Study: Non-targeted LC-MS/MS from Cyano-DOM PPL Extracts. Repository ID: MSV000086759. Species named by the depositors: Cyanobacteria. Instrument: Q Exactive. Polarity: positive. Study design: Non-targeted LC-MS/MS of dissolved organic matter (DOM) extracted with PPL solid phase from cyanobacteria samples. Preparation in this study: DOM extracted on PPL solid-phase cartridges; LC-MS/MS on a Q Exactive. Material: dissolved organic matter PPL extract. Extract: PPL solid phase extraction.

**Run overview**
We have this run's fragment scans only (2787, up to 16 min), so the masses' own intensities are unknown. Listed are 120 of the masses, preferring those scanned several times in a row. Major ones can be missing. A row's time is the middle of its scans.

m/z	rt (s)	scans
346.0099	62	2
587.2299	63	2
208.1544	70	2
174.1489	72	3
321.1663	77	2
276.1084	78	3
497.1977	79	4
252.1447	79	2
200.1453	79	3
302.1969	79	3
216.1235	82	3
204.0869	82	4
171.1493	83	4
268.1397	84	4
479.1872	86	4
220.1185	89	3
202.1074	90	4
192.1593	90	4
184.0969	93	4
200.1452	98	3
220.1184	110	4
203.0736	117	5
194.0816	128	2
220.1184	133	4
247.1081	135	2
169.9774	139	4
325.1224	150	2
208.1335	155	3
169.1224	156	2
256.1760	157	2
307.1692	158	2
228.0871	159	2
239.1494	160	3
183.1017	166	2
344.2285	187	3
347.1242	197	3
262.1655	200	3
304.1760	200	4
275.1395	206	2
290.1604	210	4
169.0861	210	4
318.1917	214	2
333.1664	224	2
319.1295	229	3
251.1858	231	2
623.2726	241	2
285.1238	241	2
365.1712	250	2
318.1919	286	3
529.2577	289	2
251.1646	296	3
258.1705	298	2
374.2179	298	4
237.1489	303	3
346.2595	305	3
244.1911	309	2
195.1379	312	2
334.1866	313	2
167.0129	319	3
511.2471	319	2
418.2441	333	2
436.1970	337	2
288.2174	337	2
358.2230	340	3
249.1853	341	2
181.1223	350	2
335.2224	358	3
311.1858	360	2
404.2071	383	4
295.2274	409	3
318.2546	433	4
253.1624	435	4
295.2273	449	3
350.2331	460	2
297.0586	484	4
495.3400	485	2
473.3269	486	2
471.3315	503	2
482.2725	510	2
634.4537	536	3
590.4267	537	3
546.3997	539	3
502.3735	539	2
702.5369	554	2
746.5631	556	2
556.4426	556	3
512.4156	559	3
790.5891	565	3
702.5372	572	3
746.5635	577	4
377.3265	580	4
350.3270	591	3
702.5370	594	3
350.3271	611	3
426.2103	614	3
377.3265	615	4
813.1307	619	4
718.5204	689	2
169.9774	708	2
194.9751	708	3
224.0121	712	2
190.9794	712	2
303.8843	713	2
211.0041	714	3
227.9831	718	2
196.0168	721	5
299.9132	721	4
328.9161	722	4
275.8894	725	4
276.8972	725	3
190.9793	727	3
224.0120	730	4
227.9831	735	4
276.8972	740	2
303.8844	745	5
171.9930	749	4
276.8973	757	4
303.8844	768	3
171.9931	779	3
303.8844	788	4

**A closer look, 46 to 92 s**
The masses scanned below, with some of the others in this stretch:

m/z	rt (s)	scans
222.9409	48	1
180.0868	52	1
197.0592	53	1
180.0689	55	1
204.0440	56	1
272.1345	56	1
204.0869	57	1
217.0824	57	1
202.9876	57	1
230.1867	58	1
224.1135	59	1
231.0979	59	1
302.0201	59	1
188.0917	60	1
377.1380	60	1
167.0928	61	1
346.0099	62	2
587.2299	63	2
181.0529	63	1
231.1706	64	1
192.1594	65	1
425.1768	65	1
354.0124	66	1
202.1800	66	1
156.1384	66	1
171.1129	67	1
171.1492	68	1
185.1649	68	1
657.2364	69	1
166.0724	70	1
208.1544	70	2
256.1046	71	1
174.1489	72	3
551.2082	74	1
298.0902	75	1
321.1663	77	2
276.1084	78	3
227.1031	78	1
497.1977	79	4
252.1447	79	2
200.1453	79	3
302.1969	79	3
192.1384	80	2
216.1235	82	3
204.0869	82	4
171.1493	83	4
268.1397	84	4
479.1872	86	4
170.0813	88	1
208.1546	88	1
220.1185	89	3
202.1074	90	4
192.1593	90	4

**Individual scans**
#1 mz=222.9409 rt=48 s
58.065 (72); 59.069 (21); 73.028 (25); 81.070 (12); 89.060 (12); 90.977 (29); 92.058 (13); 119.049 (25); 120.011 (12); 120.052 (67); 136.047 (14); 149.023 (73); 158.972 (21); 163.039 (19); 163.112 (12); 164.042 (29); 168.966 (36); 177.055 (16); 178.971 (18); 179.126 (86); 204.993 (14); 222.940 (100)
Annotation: No formula scored well. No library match.

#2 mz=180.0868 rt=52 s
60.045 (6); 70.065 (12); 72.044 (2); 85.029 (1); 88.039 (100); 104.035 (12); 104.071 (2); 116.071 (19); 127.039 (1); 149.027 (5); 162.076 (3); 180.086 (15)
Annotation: Ion C6H14NO5+, likely [M+H]+ of C6H13NO5; structure open. Class: Carboxylic acids and derivatives.
Chance of each structure for C6H13NO5 [M+H]+:
0.12 2-amino-3-(2,3-dihydroxypropoxy)propanoic acid, NC(COCC(O)CO)C(=O)O
0.08 2-(2,3,4-trihydroxybutylamino)acetic acid, O=C(O)CNCC(O)C(O)CO
0.80 other

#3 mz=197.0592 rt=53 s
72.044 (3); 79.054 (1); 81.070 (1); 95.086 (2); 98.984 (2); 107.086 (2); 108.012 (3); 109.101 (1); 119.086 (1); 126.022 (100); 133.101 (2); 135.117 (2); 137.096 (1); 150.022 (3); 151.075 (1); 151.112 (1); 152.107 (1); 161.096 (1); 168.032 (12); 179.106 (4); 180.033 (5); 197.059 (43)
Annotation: Ion C5H13N2O4S+, likely [M+H]+ of C5H12N2O4S; structure open. Class: Carboxylic acids and derivatives.
Chance of each structure for C5H12N2O4S [M+H]+:
0.20 2-(3-aminopropanoylamino)ethanesulfonic acid, NCCC(=O)NCCS(=O)(=O)O (in silico)
0.03 2-aminoethylsulfonyl 3-aminopropanoate, NCCC(=O)OS(=O)(=O)CCN
0.77 other

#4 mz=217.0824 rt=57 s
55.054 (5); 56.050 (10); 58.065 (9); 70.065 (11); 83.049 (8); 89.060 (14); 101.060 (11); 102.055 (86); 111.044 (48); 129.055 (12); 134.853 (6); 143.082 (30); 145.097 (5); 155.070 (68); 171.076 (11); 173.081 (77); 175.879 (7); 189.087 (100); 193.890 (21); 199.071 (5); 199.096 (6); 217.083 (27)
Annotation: Ion C8H13N2O5+, likely [M+H]+ of C8H12N2O5; structure open. Class: Carboxylic acids and derivatives.

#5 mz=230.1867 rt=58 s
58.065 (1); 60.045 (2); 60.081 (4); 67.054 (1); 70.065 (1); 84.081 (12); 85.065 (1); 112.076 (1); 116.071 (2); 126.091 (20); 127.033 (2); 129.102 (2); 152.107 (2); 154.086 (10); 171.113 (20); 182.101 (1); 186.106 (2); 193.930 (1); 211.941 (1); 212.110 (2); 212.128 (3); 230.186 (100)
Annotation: Neutral losses: C3H9N to 171.113. Ion formula probably C11H24N3O2+. Class: Carboxylic acids and derivatives.
Chance of each structure for C11H24N3O2 [M]+:
0.40 [(5R)-5-acetamido-6-amino-6-oxohexyl]-trimethylazanium, CC(=O)NC(CCCC[N+](C)(C)C)C(N)=O
0.60 other

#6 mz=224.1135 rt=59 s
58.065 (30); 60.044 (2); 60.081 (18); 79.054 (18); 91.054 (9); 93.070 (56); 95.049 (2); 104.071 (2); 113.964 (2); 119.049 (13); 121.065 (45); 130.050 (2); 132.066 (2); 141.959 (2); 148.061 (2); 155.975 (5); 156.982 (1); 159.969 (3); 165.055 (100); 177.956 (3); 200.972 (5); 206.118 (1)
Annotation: Ion formula probably C8H18NO6+. This spectrum alone may not be enough to confirm it.

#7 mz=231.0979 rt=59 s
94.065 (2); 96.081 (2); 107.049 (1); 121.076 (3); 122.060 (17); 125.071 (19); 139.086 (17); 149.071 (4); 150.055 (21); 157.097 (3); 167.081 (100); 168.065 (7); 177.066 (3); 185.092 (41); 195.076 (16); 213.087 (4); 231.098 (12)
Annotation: Ion C9H15N2O5+, likely [M+H]+ of C9H14N2O5; structure open.

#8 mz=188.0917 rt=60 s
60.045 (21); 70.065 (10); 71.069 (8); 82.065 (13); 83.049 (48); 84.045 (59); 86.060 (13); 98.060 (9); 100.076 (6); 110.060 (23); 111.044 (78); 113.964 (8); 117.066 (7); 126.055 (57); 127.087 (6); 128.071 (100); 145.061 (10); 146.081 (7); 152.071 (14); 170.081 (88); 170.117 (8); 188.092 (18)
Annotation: The ion is C8H14NO4+. Class: Organooxygen compounds.

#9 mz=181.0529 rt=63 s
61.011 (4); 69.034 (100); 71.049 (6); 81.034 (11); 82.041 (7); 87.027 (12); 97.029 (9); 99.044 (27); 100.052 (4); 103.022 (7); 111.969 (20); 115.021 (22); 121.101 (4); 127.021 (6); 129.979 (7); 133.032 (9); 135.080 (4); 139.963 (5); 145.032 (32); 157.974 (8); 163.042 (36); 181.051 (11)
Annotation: Ion C6H13O4S+, likely [M+H]+ of C6H12O4S; structure open.

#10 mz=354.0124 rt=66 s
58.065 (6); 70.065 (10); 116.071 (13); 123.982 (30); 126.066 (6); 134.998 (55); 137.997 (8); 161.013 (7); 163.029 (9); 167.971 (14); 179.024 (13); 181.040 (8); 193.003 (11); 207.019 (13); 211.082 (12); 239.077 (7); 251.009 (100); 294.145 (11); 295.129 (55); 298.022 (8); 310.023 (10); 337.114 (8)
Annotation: Low-mass fragments fit 116.071 C5H10NO2+, 70.065 C4H8N+, 58.065 C3H8N+. No formula scored well. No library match.

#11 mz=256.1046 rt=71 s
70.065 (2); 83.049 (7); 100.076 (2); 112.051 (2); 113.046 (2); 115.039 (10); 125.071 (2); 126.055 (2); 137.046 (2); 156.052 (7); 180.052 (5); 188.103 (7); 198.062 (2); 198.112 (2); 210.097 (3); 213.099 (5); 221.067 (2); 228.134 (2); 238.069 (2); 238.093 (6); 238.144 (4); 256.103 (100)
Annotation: Neutral losses: H2O + NH3 to 221.067, HNCO to 213.099. Ion C9H14N5O4+, likely [M+H]+ of C9H13N5O4; structure open.

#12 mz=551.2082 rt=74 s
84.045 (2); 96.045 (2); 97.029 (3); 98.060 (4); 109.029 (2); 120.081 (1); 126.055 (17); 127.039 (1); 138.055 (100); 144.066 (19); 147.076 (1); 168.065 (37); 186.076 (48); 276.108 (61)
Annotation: The ion is C22H35N2O14+.

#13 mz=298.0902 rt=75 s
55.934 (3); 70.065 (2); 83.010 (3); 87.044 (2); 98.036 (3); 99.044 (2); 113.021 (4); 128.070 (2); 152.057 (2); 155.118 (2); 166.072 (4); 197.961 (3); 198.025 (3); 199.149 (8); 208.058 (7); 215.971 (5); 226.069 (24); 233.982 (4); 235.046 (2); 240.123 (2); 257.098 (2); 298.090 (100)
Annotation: The ion is C11H17NNaO7+.

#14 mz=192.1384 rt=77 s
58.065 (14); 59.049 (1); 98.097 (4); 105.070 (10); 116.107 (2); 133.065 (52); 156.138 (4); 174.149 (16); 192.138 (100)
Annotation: Neutral losses: C3H9N to 133.065. The ion is C12H18NO+. A better scan would help confirm this.
Chance of each structure for C12H18NO [M]+:
0.42 (4-acetylphenyl)methyl-trimethylazanium, CC(=O)c1ccc(C[N+](C)(C)C)cc1
0.05 trimethyl-(2-oxo-3-phenylpropyl)azanium, C[N+](C)(C)CC(=O)Cc1ccccc1
0.05 trimethyl-(2-oxo-1-phenylpropyl)azanium, CC(=O)C(c1ccccc1)[N+](C)(C)C
0.48 other

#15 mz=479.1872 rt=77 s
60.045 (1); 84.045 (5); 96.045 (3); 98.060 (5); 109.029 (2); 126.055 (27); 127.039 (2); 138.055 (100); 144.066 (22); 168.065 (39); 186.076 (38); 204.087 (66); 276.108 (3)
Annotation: [M+H-H2O]+ of C19H32N2O13; probably (NAG)(NAM)-None, CC(=O)NC1C(OC2C(CO)OC(O)C(NC(C)=O)C2OC(C)C(=O)O)OC(CO)C(O)C1O or a near isomer. Class: Organooxygen compounds.
Chance of each structure:
0.48 (NAG)(NAM)-None, CC(=O)NC1C(OC2C(CO)OC(O)C(NC(C)=O)C2OC(C)C(=O)O)OC(CO)C(O)C1O as [M+H-H2O]+
0.07 (NAG)(anNAM)-None, CC(=O)NC1C(OC2C3COC(O3)C(NC(C)=O)C2OC(C)C(=O)O)OC(CO)C(O)C1O as [M+H]+
0.07 beta-MurNAc-(1->4)-GlcpNAc, CC(=O)NC1C(O)OC(CO)C(OC2OC(CO)C(O)C(OC(C)C(=O)O)C2NC(C)=O)C1O as [M+H-H2O]+
0.03 CC(=O)NC1C(OC(=O)C(C)OC2C(O)C(CO)OC(O)C2NC(C)=O)OC(CO)C(O)C1O as [M+H-H2O]+
0.35 other

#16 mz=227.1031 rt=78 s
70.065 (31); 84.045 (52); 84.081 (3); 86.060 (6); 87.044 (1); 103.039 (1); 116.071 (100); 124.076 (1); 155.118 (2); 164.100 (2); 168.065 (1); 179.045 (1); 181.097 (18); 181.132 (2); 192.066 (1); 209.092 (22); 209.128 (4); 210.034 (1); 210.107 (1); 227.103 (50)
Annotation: Putatively PyroGlu-Pro (C10H14N2O4, [M+H]+): O=C1CCC(C(=O)N2CCCC2C(=O)O)N1. Class: Organic acids and derivatives / Carboxylic acids and derivatives.

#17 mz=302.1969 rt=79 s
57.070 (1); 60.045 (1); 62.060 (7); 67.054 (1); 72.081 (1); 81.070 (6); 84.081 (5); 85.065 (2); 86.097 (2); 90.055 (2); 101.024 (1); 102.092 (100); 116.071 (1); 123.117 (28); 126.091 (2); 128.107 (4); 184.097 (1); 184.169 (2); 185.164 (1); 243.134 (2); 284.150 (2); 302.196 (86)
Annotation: [M+H]+ of C15H27NO5; a weak lead is CC1(C)CC(OC(=O)CCC(=O)O)CC(C)(C)N1CCO or something close to it.
Chance of each structure for C15H27NO5 [M+H]+:
0.38 CC1(C)CC(OC(=O)CCC(=O)O)CC(C)(C)N1CCO
0.05 CC1(C)CC(O)CC(C)(C)N1CCOC(=O)CCC(=O)O
0.04 CCON1C(C)(C)CC(OC(=O)CCC(=O)O)CC1(C)C
0.03 CC(O)N1C(C)(C)CC(OC(=O)CCC(=O)O)CC1(C)C
0.50 other

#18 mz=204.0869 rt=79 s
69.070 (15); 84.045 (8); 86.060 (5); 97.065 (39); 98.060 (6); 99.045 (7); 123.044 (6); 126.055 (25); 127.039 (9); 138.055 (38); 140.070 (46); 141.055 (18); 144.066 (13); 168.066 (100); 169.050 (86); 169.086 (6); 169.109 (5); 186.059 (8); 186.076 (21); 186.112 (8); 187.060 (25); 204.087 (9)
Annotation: Neutral losses: NH3 to 187.060, H2O + NH3 to 169.050, 2 H2O to 168.066, CH2O2 + H2O to 140.070. Ion C8H14NO5+, likely [M+H]+ of C8H13NO5; structure open.

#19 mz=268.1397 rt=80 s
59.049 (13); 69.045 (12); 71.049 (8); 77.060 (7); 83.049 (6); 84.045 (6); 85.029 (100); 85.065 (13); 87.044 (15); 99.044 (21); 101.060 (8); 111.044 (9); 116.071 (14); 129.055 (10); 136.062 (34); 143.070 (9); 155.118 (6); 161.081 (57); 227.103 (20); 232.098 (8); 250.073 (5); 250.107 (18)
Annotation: Ion C10H22NO7+, likely [M+NH4]+ of C10H18O7; structure open.

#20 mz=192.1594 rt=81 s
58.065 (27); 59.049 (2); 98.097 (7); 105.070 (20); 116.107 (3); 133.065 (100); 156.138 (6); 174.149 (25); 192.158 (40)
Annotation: Neutral losses: H2O to 174.149. The ion is C9H22NO3+.

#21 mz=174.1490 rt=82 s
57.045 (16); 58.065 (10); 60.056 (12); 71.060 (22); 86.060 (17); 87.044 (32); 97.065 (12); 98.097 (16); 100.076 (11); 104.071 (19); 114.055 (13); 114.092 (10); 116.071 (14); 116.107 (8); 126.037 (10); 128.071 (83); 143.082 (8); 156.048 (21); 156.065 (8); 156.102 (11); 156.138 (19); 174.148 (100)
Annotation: Neutral losses: H2O to 156.138. Ion C9H20NO2+, likely [M+H]+ of C9H19NO2; structure open.

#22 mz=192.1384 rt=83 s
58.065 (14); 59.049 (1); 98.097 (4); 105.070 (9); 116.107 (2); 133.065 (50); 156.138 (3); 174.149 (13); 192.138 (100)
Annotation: Neutral losses: C3H9N to 133.065. The ion is C12H18NO+. A better scan would help confirm this.
Chance of each structure for C12H18NO [M]+:
0.42 (4-acetylphenyl)methyl-trimethylazanium, CC(=O)c1ccc(C[N+](C)(C)C)cc1
0.05 trimethyl-(2-oxo-3-phenylpropyl)azanium, C[N+](C)(C)CC(=O)Cc1ccccc1
0.05 trimethyl-(2-oxo-1-phenylpropyl)azanium, CC(=O)C(c1ccccc1)[N+](C)(C)C
0.48 other

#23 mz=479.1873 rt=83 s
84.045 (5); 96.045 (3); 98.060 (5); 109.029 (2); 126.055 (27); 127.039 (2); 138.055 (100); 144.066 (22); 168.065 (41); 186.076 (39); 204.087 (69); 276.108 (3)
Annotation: [M+H-H2O]+ of C19H32N2O13; probably (NAG)(NAM)-None, CC(=O)NC1C(OC2C(CO)OC(O)C(NC(C)=O)C2OC(C)C(=O)O)OC(CO)C(O)C1O or a near isomer. Class: Organooxygen compounds.
Chance of each structure:
0.48 (NAG)(NAM)-None, CC(=O)NC1C(OC2C(CO)OC(O)C(NC(C)=O)C2OC(C)C(=O)O)OC(CO)C(O)C1O as [M+H-H2O]+
0.07 (NAG)(anNAM)-None, CC(=O)NC1C(OC2C3COC(O3)C(NC(C)=O)C2OC(C)C(=O)O)OC(CO)C(O)C1O as [M+H]+
0.07 beta-MurNAc-(1->4)-GlcpNAc, CC(=O)NC1C(O)OC(CO)C(OC2OC(CO)C(O)C(OC(C)C(=O)O)C2NC(C)=O)C1O as [M+H-H2O]+
0.03 CC(=O)NC1C(OC(=O)C(C)OC2C(O)C(CO)OC(O)C2NC(C)=O)OC(CO)C(O)C1O as [M+H-H2O]+
0.35 other

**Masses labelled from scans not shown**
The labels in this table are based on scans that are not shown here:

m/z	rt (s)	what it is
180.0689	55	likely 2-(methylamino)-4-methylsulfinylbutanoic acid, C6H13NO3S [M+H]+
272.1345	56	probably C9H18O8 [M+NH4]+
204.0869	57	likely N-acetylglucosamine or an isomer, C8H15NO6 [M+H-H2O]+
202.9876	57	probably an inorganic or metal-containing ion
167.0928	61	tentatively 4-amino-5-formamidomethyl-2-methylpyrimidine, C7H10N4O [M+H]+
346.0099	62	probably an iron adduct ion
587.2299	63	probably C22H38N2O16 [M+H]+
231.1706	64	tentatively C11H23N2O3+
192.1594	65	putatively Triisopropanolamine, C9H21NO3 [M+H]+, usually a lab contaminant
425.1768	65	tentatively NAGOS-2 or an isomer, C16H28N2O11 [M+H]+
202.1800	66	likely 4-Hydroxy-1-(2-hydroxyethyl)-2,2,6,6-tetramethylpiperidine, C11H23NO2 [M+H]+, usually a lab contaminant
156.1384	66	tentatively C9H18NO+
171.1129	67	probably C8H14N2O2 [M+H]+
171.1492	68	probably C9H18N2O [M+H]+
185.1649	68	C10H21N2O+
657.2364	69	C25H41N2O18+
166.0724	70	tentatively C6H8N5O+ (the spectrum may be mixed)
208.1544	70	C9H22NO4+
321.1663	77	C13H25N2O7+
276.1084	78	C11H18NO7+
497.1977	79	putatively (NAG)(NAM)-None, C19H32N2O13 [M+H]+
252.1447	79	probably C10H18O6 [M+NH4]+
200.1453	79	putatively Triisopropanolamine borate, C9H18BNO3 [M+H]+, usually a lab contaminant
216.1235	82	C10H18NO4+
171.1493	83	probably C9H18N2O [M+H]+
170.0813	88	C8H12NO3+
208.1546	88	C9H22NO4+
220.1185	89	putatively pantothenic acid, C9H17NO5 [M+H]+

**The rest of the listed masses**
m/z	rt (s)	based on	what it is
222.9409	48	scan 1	unassigned
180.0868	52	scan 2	probably C6H13NO5 [M+H]+
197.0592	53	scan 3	probably C5H12N2O4S [M+H]+
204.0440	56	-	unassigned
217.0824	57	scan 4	probably C8H12N2O5 [M+H]+
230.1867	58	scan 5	tentatively C11H24N3O2+
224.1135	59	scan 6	tentatively C8H18NO6+
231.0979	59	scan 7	probably C9H14N2O5 [M+H]+
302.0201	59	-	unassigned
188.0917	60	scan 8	C8H14NO4+
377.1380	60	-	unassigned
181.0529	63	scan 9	probably C6H12O4S [M+H]+
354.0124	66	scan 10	unassigned
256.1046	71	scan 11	probably C9H13N5O4 [M+H]+
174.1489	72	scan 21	probably C9H19NO2 [M+H]+
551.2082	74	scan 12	C22H35N2O14+
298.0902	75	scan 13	C11H17NNaO7+
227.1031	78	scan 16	putatively PyroGlu-Pro, C10H14N2O4 [M+H]+
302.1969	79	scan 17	tentatively CC1(C)CC(OC(=O)CCC(=O)O)CC(C)(C)N1CCO or an isomer, C15H27NO5 [M+H]+, usually a lab contaminant
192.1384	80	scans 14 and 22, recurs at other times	probably C12H18NO+ (perhaps background, or a peak's tail)
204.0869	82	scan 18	probably C8H13NO5 [M+H]+
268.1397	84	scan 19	probably C10H18O7 [M+NH4]+
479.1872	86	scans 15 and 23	likely (NAG)(NAM)-None or an isomer, C19H32N2O13 [M+H-H2O]+
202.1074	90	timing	probably [M+H-H2O]+ of the molecule that gives 220.1185 (putatively pantothenic acid)
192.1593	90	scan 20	probably C9H22NO3+

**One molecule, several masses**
- At 89 s, 2 masses probably come from one molecule, putatively pantothenic acid (C9H17NO5): 220.1185 [M+H]+ and 202.1074 [M+H-H2O]+.